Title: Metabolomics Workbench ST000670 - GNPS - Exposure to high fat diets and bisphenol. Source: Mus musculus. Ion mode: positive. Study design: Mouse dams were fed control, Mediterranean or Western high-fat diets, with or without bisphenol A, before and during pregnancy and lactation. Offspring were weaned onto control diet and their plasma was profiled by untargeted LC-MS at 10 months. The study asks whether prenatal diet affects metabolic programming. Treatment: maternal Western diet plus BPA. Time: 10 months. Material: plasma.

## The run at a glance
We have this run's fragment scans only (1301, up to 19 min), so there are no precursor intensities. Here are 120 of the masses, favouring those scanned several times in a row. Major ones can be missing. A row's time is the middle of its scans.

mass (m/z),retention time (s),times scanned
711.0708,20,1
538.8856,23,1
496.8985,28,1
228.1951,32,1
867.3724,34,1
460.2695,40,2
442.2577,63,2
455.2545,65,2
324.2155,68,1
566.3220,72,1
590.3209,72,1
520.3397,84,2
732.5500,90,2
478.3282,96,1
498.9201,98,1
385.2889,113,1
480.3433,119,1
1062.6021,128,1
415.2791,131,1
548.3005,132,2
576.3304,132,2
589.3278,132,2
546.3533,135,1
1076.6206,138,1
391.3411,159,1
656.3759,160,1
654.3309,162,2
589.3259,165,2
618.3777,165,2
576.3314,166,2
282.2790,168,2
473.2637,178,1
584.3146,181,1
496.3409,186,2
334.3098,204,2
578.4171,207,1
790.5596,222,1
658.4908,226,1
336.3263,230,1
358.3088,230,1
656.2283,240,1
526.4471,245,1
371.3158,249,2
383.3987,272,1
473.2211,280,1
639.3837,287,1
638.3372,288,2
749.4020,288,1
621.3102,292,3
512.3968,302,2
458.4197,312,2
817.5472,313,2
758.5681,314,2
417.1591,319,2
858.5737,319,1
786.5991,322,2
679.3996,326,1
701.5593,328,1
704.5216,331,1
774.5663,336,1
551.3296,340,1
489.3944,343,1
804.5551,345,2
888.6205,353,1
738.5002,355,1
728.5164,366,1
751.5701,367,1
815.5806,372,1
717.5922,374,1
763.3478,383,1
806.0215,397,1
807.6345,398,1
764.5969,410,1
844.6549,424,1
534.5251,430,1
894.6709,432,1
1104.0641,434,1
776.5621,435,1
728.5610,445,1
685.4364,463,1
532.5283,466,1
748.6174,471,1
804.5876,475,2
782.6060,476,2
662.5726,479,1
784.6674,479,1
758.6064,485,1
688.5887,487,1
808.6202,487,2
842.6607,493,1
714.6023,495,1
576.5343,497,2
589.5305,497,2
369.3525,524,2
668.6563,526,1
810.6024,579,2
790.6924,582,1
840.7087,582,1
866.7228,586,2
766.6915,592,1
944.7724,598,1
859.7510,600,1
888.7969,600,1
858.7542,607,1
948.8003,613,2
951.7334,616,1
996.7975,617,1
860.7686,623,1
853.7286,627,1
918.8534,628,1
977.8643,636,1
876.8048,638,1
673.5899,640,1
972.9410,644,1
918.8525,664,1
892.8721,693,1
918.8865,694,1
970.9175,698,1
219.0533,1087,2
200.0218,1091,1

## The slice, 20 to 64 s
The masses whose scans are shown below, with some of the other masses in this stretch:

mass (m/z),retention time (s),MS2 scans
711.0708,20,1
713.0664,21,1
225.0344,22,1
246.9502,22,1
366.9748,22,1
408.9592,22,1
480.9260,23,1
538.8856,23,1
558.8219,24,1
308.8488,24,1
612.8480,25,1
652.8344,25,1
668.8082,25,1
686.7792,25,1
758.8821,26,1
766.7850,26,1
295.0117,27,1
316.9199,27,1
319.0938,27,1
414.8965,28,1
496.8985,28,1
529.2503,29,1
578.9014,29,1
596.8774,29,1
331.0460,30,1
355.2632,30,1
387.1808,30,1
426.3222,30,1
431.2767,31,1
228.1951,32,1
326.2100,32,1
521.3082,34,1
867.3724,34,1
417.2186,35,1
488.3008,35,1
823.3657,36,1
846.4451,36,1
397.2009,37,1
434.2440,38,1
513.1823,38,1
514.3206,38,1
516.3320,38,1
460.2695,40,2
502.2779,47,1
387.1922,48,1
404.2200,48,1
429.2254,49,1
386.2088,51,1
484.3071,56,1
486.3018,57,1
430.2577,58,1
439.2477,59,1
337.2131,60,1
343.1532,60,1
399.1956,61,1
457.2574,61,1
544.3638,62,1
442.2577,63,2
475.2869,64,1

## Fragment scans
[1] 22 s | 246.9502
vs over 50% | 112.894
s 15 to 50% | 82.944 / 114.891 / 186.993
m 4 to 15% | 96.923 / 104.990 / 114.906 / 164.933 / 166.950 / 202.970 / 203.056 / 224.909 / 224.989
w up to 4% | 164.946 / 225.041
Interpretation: Reads as inorganic or metal-containing ion. Confidence 0.80.

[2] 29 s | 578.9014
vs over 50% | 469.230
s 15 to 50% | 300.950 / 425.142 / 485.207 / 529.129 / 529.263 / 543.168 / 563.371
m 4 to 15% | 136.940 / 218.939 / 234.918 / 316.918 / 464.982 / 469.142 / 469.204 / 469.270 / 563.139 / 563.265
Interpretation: Reads as inorganic or metal-containing ion. A better scan would help confirm this. Confidence 0.51.

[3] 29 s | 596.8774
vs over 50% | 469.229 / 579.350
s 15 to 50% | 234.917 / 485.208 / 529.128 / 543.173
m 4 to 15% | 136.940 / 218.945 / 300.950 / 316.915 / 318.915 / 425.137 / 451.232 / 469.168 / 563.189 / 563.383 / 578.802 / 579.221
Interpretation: Reads as inorganic or metal-containing ion. A better scan would help confirm this. Confidence 0.78.

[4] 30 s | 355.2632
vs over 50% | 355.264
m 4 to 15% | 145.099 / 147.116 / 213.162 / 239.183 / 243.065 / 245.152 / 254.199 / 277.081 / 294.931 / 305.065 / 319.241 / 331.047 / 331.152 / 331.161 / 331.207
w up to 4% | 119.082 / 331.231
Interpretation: Tentative composition C24H35O2+.

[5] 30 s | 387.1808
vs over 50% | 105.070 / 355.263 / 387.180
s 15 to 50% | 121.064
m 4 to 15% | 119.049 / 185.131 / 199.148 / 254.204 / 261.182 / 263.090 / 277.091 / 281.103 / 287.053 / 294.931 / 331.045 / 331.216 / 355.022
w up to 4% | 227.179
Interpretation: C22H27O6+; most likely C22H26O6 as [M+H]+. No structure assigned.

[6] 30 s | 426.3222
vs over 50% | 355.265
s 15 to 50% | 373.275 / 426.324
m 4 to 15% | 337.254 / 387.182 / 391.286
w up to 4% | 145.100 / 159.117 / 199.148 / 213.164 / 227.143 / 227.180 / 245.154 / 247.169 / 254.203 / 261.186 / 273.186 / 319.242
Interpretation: [M+NH4]+ of cholic acid (C24H40O5); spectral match. C12(C)C(O)CC3C(C(O)CC4CC(O)CCC43C)C1CCC2C(C)CCC(=O)O.
Annotated peaks: m/z 145.100 C11H13+; m/z 159.117 C12H15+; m/z 199.148 C15H19+; m/z 213.164 C16H21+; m/z 227.143 C16H19O+; m/z 227.180 C17H23+; m/z 337.254 C24H33O+; m/z 355.265 C24H35O2+; m/z 373.275 C24H37O3+ (loss of 2 H2O + NH3); m/z 391.286 C24H39O4+ (loss of H2O + NH3); m/z 426.324 precursor

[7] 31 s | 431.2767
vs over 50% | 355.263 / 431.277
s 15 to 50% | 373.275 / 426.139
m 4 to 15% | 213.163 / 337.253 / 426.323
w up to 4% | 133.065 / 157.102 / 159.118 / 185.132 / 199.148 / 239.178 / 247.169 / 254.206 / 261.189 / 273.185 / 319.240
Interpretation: Elutes with scan 6, and together they fit one molecule, C24H40O5, as [M+NH4]+ there and [M+Na]+ here. cholic acid, CC(CCC(=O)O)C1CCC2C3C(O)CC4CC(O)CCC4(C)C3CC(O)C12C or a close isomer (C24H40O5, [M+Na]+). Confidence 0.98. Likely class: Steroids and steroid derivatives.
Candidates for C24H40O5 [M+Na]+, with the chance of each: cholic acid, CC(CCC(=O)O)C1CCC2C3C(O)CC4CC(O)CCC4(C)C3CC(O)C12C 23%; 3alpha,11beta,12beta-Trihydroxy-5beta-cholan-24-oic Acid, CC(CCC(=O)O)C1CCC2C3CCC4CC(O)CCC4(C)C3C(O)C(O)C12C 6%; 1,3,12-Trihydroxycholan-24-oic acid, CC(CCC(=O)O)C1CCC2C3CCC4CC(O)CC(O)C4(C)C3CC(O)C12C 5%; 3alpha,12alpha,15alpha-Trihydroxy-5beta-cholan-24-oic Acid, CC(CCC(=O)O)C1CC(O)C2C3CCC4CC(O)CCC4(C)C3CC(O)C12C 4%; CC(CCC(=O)O)C1CC2C3C(O)CC4CC(O)CCC4(C)C3CC(O)C2(C)C1 4%; none of these 58%
Annotated peaks: m/z 373.275 C24H37O3+; m/z 431.277 precursor

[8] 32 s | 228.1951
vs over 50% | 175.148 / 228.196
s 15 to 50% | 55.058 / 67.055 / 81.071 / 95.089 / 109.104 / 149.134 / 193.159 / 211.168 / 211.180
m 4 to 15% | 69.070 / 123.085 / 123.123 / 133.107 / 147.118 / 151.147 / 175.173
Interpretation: Ion formula C13H26NO2+; adduct and structure open. A better scan would help confirm this. Confidence 0.98.
Annotated peaks: m/z 67.055 C5H7+ (loss of C8H19NO2); m/z 69.070 C5H9+ (loss of C8H17NO2); m/z 81.071 C6H9+ (loss of C7H17NO2); m/z 147.118 C11H15+; m/z 175.148 C13H19+ (loss of 2 H2O + NH3); m/z 193.159 C13H21O+ (loss of H2O + NH3); m/z 211.168 C13H23O2+ (loss of NH3); m/z 228.196 precursor

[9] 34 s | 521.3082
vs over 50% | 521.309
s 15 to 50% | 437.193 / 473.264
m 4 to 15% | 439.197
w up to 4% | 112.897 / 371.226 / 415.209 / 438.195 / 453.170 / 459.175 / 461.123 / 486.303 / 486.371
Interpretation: Tentative composition C24H50KO9+. Another ion of the same compound would help confirm this.

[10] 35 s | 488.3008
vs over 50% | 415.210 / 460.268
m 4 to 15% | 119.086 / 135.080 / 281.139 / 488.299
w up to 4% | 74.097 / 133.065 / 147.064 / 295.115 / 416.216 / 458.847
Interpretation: Precursor loses C2H4 to 460.268. Ranked ion formulas (unconfirmed): C28H42NO6+, score 0.67. Under C28H42NO6+: fragment formulas: 460.268 C26H38NO6+, 415.210 C24H31O6+, 281.139 C15H21O5+, 135.080 C9H11O+, 119.086 C9H11+. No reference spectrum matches.

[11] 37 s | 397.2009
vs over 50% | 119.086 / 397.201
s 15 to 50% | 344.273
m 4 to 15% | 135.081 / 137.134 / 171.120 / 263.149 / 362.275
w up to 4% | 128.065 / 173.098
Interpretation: Ion formula C24H29O5+; adduct and structure open. A better scan would help confirm this. Confidence 0.94.
Candidates for C24H30O6 [M+H-H2O]+, with the chance of each: Dimethyldibenzylidene sorbitol, Cc1ccc(C2OC3COC(c4ccc(C)c(C)c4)OC3C(C(O)CO)O2)cc1C 17%; Cc1ccc(C)c(C2OC3COC(c4cc(C)ccc4C)OC3C(C(O)CO)O2)c1 6%; none of these 77%
Annotated peaks: m/z 119.086 C9H11+; m/z 135.081 C9H11O+; m/z 137.134 C10H17+; m/z 397.201 precursor

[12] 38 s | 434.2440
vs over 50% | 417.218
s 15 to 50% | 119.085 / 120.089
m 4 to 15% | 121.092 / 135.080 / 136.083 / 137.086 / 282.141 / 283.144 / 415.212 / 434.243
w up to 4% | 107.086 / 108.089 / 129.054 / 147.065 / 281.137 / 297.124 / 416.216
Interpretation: Tentative composition C26H32N3O3+. A better scan would help confirm this. Confidence 0.75.
Annotated peaks: m/z 119.085 C9H11+; m/z 135.080 C9H11O+; m/z 283.144 C17H19N2O2+ (loss of C9H13NO); m/z 417.218 C26H29N2O3+ (loss of NH3); m/z 434.243 precursor

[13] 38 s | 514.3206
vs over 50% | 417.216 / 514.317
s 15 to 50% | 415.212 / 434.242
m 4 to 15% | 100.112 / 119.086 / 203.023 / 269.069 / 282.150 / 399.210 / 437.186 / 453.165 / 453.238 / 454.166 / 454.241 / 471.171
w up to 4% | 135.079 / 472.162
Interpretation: Low-mass fragments fit 119.086 C9H11+, 100.112 C6H14N+. No formula scored well. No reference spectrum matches.

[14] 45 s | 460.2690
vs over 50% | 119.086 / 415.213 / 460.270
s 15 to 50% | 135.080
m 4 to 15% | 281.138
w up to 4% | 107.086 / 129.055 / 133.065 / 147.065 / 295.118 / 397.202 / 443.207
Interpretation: Tentative composition C26H38NO6+. Confidence 0.59.
Annotated peaks: m/z 119.086 C9H11+; m/z 135.080 C9H11O+; m/z 281.138 C15H21O5+ (loss of C11H17NO); m/z 415.213 C24H31O6+ (loss of C2H7N); m/z 460.270 precursor

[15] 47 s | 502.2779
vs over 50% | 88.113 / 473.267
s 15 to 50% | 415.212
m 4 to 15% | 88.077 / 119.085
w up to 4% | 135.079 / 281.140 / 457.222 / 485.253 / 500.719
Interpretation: Low-mass fragments fit 119.085 C9H11+, 88.113 C5H14N+, 88.077 C4H10NO+. No formula scored well. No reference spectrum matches.

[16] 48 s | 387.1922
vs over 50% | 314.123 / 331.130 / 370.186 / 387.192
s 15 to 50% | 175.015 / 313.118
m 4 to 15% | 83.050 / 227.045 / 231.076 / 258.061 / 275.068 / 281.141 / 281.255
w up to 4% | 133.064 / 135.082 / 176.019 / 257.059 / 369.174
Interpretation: Precursor loses C4H8 to 331.130. Low-mass fragments fit 83.050 C5H7O+. No formula scored well. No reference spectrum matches.

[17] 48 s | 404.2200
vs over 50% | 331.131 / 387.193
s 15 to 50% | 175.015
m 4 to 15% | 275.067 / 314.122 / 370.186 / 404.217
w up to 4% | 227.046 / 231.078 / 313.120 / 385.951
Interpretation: Reads as metal adduct ion. Confidence 0.57.

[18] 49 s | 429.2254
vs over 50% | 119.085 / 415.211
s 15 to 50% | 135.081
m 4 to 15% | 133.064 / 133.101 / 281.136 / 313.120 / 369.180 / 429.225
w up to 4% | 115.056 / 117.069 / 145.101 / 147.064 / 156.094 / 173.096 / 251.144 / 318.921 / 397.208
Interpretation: Tentative composition C25H33O6+. Confidence 0.71.
Candidates for C25H32O6 [M+H]+, with the chance of each: Cc1ccc(C2OC3COC(c4ccc(C(C)C)cc4)OC3C(C(O)CO)O2)cc1C 9%; Cc1ccc(C2OCC3OC(c4ccc(C(C)C)cc4)OC(C(O)CO)C3O2)cc1C 5%; none of these 86%
Annotated peaks: m/z 119.085 C9H11+; m/z 133.064 C9H9O+; m/z 133.101 C10H13+; m/z 135.081 C9H11O+; m/z 415.211 C24H31O6+ (loss of CH2); m/z 429.225 precursor

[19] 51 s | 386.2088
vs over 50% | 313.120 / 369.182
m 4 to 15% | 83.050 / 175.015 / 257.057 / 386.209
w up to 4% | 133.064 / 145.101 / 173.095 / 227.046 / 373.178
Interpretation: Tentative composition C19H33NO5P+. Confidence 0.57.
Annotated peaks: m/z 83.050 C5H7O+; m/z 175.015 C6H8O4P+; m/z 257.057 C11H14O5P+ (loss of C8H19N); m/z 313.120 C15H22O5P+ (loss of C4H11N); m/z 369.182 C19H30O5P+ (loss of NH3); m/z 386.209 precursor

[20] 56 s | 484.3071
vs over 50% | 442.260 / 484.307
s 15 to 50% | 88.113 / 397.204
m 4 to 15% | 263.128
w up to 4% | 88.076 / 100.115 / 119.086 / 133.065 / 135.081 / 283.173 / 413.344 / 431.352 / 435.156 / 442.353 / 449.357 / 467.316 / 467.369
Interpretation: Precursor loses C3H6 to 442.260. Low-mass fragments fit 88.113 C5H14N+, 88.076 C4H10NO+. Ranked ion formulas (unconfirmed): C29H42NO5+, score 0.44; C26H46NO5S+, score 0.09. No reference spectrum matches.

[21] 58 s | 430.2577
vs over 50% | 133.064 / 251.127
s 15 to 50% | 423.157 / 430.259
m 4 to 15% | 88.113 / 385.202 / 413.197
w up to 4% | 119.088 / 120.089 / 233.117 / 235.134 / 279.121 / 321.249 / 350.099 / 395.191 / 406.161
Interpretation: Precursor loses C2H7N to 385.202. Low-mass fragments fit 88.113 C5H14N+. No formula scored well. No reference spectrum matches.

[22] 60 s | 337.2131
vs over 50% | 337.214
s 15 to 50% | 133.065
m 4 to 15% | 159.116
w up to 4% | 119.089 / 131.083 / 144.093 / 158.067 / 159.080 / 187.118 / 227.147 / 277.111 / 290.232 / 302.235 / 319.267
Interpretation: Tentative composition C18H29N2O4+. Confidence 0.55.
Annotated peaks: m/z 133.065 C9H9O+; m/z 144.093 C11H12+•; m/z 159.080 C11H11O+ (loss of C7H18N2O3); m/z 159.116 C12H15+ (loss of C6H14N2O4); m/z 337.214 precursor

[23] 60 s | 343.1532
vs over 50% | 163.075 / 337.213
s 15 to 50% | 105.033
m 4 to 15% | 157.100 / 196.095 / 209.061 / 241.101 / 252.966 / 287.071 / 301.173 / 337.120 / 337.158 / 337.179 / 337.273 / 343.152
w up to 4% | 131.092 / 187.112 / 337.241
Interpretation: [M+H]+ of C20H22O5; probably Di(propylene glycol) dibenzoate, CC(COCC(C)OC(=O)c1ccccc1)OC(=O)c1ccccc1 or a near isomer.

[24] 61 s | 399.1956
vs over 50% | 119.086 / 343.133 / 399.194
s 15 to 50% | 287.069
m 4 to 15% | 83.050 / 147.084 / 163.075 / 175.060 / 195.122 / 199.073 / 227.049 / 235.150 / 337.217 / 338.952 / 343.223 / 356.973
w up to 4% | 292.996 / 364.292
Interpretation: Precursor loses C4H8 to 343.133. Low-mass fragments fit 119.086 C9H11+. Ranked ion formulas (unconfirmed): C19H31N2O5S+, score 0.17. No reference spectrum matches.

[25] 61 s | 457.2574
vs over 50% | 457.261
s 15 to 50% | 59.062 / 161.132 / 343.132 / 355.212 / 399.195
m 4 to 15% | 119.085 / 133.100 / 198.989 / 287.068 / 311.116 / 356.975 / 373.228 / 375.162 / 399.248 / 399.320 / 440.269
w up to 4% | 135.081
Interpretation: Low-mass fragments fit 135.081 C9H11O+. No formula scored well. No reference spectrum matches.

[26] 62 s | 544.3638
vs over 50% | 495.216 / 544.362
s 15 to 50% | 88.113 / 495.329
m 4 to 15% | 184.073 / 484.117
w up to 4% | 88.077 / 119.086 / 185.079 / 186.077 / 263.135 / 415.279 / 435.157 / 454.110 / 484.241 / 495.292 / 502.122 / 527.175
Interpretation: Low-mass fragments fit 119.086 C9H11+, 88.113 C5H14N+. No formula scored well. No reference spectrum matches.

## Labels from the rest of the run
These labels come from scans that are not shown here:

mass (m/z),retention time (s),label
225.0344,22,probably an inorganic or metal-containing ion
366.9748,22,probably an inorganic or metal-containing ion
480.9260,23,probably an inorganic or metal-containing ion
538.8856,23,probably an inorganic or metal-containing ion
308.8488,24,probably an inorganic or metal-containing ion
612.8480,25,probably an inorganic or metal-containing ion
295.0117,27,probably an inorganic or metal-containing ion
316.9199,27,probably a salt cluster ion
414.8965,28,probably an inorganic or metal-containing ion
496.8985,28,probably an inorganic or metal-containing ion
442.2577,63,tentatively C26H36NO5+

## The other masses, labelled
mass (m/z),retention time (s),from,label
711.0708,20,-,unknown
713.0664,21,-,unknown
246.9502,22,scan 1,probably an inorganic or metal-containing ion
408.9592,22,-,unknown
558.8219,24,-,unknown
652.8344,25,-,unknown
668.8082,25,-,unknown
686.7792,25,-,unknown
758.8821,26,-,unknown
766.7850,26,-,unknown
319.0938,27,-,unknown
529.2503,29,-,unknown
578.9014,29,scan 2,probably an inorganic or metal-containing ion
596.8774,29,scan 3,probably an inorganic or metal-containing ion
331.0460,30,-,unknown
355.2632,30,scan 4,tentatively C24H35O2+
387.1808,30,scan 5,probably C22H26O6 [M+H]+
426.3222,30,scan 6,"putatively cholic acid, C24H40O5 [M+NH4]+"
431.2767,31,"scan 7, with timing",probably [M+Na]+ of the molecule that gives 426.3222 (putatively cholic acid)
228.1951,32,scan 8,probably C13H26NO2+
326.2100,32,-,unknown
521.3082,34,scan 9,tentatively C24H50KO9+
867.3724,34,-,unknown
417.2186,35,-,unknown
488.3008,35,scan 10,unknown
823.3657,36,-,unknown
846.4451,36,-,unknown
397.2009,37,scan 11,probably C24H29O5+
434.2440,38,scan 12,tentatively C26H32N3O3+
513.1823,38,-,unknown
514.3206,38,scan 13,unknown
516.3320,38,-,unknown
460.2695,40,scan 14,tentatively C26H38NO6+
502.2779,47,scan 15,unknown
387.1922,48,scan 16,unknown
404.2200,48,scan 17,probably a metal adduct ion
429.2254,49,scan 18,tentatively C25H33O6+
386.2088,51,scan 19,tentatively C19H33NO5P+
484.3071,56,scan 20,unknown
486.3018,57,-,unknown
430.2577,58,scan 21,unknown
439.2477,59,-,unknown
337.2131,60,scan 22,tentatively C18H29N2O4+
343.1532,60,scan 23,"likely Di(propylene glycol) dibenzoate or an isomer, C20H22O5 [M+H]+, usually a lab contaminant"
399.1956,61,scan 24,unknown
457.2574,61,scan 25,unknown
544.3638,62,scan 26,unknown
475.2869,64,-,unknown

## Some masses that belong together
- At 30 s, 2 masses probably come from one molecule, putatively cholic acid (C24H40O5): 426.3222 [M+NH4]+ and 431.2767 [M+Na]+.